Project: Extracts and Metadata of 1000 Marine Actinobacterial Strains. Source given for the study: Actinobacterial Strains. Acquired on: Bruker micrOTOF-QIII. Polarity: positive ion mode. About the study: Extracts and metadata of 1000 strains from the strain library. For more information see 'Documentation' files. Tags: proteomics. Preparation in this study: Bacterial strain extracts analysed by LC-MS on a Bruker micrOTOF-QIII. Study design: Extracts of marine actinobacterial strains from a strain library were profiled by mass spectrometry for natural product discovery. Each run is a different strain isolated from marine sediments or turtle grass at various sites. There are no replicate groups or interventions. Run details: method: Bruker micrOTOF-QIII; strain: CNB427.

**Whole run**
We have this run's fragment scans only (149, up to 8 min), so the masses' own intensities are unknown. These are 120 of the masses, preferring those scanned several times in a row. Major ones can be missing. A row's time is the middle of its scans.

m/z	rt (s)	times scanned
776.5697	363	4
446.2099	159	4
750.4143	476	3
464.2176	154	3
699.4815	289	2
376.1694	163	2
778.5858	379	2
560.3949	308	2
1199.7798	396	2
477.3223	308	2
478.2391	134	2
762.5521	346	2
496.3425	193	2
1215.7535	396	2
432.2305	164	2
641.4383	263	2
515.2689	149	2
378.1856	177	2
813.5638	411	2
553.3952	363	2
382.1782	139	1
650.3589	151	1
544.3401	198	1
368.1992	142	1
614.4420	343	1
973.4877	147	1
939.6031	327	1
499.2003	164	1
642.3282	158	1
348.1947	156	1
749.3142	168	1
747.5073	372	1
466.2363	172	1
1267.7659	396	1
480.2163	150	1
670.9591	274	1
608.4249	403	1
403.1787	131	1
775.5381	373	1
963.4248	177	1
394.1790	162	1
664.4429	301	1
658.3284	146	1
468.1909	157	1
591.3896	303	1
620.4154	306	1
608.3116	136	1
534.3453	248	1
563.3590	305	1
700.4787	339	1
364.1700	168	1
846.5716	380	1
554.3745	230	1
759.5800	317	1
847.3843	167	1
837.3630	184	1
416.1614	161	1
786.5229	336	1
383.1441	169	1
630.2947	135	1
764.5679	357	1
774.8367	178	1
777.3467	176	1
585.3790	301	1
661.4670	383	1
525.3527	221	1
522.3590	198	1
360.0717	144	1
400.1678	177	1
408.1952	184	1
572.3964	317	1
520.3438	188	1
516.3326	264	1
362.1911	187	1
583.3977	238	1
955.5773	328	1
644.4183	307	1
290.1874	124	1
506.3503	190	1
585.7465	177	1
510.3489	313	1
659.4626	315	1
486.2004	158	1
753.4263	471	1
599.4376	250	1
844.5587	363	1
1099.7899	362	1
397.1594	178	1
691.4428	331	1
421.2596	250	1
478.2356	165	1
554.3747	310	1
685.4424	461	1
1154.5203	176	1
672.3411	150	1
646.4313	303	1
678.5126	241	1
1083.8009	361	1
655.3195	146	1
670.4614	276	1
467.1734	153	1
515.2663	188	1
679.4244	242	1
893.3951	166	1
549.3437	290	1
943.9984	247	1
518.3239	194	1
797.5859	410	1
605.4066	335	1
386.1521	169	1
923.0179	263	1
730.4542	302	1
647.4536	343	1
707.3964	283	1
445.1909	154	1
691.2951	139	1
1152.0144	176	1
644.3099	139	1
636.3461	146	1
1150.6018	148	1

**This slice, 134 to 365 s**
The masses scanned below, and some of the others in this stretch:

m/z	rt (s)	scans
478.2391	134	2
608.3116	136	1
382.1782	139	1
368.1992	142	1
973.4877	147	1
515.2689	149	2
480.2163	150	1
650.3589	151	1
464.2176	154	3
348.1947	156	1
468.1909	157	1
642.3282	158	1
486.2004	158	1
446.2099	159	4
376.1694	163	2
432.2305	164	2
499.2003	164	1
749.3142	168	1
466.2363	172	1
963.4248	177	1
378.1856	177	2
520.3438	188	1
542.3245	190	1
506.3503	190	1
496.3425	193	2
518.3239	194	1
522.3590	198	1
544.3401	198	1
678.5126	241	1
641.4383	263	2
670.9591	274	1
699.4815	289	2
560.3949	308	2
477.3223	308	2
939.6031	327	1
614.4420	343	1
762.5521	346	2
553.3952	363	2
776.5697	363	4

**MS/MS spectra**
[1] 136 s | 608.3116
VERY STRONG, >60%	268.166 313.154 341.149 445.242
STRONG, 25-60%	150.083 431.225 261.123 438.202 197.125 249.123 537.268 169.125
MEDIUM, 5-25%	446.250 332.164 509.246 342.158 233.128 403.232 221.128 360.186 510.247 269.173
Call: Ion formula probably C32H42N5O7+.
Fragment ions:
- 537.268 = C29H37N4O6+ loss of C3H5NO
- 403.232 = C21H31N4O4+
- 268.166 = C13H22N3O3+
- 261.123 = C14H17N2O3+
- 249.123 = C13H17N2O3+
- 233.128 = C13H17N2O2+
- 221.128 = C12H17N2O2+
- 197.125 = C5H17N4O4+

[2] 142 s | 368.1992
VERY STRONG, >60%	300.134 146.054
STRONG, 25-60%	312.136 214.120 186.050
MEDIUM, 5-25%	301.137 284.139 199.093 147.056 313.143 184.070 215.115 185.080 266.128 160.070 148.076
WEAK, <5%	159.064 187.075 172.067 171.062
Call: Ion formula probably C21H26N3O3+.
Fragment ions:
- 312.136 = C17H18N3O3+ loss of C4H8
- 300.134 = C16H18N3O3+ loss of C5H8
- 284.139 = C16H18N3O2+ loss of C5H8O
- 266.128 = C16H16N3O+
- 214.120 = C9H16N3O3+
- 187.075 = C12H11O2+
- 184.070 = C7H10N3O3+
- 160.070 = C5H10N3O3+
- 148.076 = C9H10NO+

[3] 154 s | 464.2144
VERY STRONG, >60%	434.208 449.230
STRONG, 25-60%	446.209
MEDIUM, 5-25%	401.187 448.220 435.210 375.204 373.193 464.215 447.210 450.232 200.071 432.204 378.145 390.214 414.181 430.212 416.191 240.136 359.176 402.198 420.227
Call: C26H30N3O5+; most likely C26H29N3O5 as [M+H]+. No structure assigned. A better scan would help confirm this.
Fragment ions:
- 464.215 = precursor
- 446.209 = C26H28N3O4+ loss of H2O
- 434.208 = C25H28N3O4+ loss of CH2O
- 420.227 = C25H30N3O3+ loss of CO2
- 414.181 = C25H24N3O3+
- 401.187 = C25H25N2O3+ loss of CH5NO2
- 373.193 = C24H25N2O2+ loss of C2H5NO3
- 359.176 = C23H23N2O2+
- 200.071 = C12H10NO2+

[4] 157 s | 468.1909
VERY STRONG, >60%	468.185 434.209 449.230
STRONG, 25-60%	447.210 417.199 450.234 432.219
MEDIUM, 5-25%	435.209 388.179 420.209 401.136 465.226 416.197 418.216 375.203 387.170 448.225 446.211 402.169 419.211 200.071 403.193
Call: The ion is C26H27N3NaO4+. Another ion of the same compound would help confirm this. Much of the strong signal is not assigned to this ion.

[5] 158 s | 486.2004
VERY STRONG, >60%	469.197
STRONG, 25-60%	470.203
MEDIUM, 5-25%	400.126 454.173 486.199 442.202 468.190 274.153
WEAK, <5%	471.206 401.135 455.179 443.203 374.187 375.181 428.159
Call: Elutes with scan 3, and together they fit one molecule, C26H29N3O5, as [M+H]+ there and [M+Na]+ here. The ion is then C26H29N3NaO5+.
Fragment ions:
- 486.199 = precursor
- 468.190 = C26H27N3NaO4+ loss of H2O
- 454.173 = C25H25N3NaO4+ loss of CH4O
Structure candidates for C26H29N3O5 [M+Na]+, most likely first:
- Notoamide U, CC1(C)C=Cc2c(ccc3c2[N+]([O-])=C2C3(O)CC34NC(=O)C5(CCCN5C3=O)CC4C2(C)C)O1 (13%)
- Notoamide A, CC1(C)C=Cc2c(ccc3c2N(O)C(=O)C32CC34N=C(O)C5(CCCN5C3=O)CC4C2(C)C)O1 (6%)
- something else (81%)

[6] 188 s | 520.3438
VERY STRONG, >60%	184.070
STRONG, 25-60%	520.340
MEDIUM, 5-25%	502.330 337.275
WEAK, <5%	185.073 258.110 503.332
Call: The ion is C26H51NO7P+.

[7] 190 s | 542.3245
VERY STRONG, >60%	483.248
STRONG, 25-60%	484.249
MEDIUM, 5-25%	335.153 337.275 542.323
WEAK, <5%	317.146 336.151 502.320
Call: C26H50NNaO7P+; most likely C26H50NO7P as [M+Na]+. No structure assigned. Likely class: Glycerophospholipids.
Fragment ions:
- 542.323 = precursor
- 483.248 = C23H41NaO7P+ loss of C3H9N

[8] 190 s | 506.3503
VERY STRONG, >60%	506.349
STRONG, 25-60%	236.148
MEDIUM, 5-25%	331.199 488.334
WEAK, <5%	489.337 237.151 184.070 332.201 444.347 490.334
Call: Likely the lipid LDGTS 19:5 (C29H47NO6, [M+H]+).
Fragment ions:
- 506.349 = precursor
- 488.334 = C29H46NO5+ loss of H2O
- 444.347 = C28H46NO3+ loss of CH2O3
- 236.148 = C10H22NO5+

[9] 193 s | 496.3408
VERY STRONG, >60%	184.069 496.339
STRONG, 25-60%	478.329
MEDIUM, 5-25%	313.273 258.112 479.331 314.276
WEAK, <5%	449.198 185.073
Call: The ion is C24H51NO7P+.

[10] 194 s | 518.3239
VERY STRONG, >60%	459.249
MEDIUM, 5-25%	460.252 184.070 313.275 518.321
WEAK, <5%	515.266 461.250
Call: A weak lead: LPC 16:0, C24H50NO7P, [M+Na]+.
Fragment ions:
- 518.321 = precursor
- 459.249 = C21H41NaO7P+ loss of C3H9N
- 313.275 = C19H37O3+

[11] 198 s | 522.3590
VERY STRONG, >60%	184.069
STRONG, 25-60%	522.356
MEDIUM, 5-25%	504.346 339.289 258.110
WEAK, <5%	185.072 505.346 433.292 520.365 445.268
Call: The ion is C26H53NO7P+.

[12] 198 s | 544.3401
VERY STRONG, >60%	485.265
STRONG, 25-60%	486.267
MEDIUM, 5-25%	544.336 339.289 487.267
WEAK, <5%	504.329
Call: A weak lead: LPC 18:1, C26H52NO7P, [M+Na]+.
Fragment ions:
- 544.336 = precursor
- 485.265 = C23H43NaO7P+ loss of C3H9N

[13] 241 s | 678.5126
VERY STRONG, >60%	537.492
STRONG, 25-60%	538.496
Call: The ion is C36H73NO8P+. Likely class: Glycerophospholipids.
Fragment ions:
- 537.492 = C34H65O4+

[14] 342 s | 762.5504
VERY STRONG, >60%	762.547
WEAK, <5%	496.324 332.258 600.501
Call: A weak lead: HexCer 36:3;O3, C42H77NO9, [M+Na]+.

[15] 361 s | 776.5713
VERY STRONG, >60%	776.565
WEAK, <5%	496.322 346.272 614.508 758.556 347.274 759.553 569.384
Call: Ion formula probably C43H79NNaO9+.
Fragment ions:
- 776.565 = precursor
- 758.556 = C43H77NNaO8+ loss of H2O
- 614.508 = C37H69NNaO4+

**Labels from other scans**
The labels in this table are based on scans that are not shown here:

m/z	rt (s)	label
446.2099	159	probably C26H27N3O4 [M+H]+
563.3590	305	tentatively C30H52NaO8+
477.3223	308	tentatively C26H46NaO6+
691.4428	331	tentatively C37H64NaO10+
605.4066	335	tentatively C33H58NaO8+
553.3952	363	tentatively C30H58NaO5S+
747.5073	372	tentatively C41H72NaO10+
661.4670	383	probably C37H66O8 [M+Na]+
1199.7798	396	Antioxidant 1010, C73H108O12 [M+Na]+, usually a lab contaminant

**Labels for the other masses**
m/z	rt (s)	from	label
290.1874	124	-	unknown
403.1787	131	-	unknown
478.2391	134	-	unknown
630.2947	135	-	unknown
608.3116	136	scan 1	tentatively C32H42N5O7+
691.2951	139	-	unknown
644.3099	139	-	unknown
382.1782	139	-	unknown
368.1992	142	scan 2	tentatively C21H26N3O3+
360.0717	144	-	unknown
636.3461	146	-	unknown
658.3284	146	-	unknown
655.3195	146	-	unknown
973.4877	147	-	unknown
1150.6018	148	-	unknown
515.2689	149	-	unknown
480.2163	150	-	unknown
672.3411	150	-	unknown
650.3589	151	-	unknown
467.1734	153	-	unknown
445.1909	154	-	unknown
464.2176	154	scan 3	probably C26H29N3O5 [M+H]+
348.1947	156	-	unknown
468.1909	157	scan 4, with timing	probably [M+Na]+ of the molecule that gives 446.2099 (C26H27N3O4)
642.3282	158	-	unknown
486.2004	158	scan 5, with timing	probably [M+Na]+ of the molecule that gives 464.2176 (C26H29N3O5)
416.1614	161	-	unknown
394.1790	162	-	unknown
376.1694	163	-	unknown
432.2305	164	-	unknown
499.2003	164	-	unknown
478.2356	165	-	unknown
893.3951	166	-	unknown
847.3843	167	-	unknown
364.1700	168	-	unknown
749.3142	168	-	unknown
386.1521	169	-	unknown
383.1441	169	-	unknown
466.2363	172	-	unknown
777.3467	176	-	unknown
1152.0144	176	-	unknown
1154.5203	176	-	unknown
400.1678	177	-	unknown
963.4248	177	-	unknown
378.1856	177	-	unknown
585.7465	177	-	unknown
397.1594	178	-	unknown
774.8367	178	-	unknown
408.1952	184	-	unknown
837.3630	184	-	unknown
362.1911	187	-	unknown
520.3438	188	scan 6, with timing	probably [M+H]+ of the molecule that gives 542.3245 (C26H50NO7P)
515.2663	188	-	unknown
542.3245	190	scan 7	probably C26H50NO7P [M+Na]+
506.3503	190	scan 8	likely LDGTS 19:5, C29H47NO6 [M+H]+
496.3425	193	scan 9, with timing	probably [M+H]+ of the molecule that gives 518.3239 (tentatively LPC 16:0)
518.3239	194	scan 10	tentatively LPC 16:0, C24H50NO7P [M+Na]+
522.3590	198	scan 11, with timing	probably [M+H]+ of the molecule that gives 544.3401 (tentatively LPC 18:1)
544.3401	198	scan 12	tentatively LPC 18:1, C26H52NO7P [M+Na]+
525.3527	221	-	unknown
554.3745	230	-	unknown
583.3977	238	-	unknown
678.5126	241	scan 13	C36H73NO8P+
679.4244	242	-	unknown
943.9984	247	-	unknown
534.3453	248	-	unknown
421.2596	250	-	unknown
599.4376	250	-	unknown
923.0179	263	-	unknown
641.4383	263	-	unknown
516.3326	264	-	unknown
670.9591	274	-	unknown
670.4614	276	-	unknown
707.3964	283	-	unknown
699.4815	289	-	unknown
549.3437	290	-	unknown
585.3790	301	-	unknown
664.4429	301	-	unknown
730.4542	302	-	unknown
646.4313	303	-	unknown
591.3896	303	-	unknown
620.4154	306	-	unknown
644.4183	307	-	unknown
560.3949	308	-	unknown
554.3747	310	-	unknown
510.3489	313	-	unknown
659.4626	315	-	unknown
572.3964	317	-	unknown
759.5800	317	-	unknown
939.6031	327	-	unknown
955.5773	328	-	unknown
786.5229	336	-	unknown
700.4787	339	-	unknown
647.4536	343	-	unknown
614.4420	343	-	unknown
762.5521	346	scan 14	tentatively HexCer 36:3;O3, C42H77NO9 [M+Na]+
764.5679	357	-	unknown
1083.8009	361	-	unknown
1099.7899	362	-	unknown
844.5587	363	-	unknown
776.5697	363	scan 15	tentatively C43H79NNaO9+
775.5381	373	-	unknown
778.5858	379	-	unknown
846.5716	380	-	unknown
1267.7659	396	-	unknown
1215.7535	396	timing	probably [M+K]+ of the molecule that gives 1199.7798 (Antioxidant 1010), usually a lab contaminant
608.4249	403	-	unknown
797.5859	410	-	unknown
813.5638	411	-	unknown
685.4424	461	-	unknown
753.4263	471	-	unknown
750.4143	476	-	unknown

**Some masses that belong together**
- At 154 s, 2 masses probably come from one molecule, C26H29N3O5: 464.2176 [M+H]+ and 486.2004 [M+Na]+.
- At 159 s, 2 masses probably come from one molecule, C26H27N3O4: 446.2099 [M+H]+ and 468.1909 [M+Na]+.
- At 190 s, 2 masses probably come from one molecule, C26H50NO7P: 542.3245 [M+Na]+ and 520.3438 [M+H]+.
- At 194 s, 2 masses probably come from one molecule, tentatively LPC 16:0 (C24H50NO7P): 518.3239 [M+Na]+ and 496.3425 [M+H]+.
- At 198 s, 2 masses probably come from one molecule, tentatively LPC 18:1 (C26H52NO7P): 544.3401 [M+Na]+ and 522.3590 [M+H]+.
- At 396 s, 2 masses probably come from one molecule, Antioxidant 1010 (C73H108O12), usually a lab contaminant: 1199.7798 [M+Na]+ and 1215.7535 [M+K]+.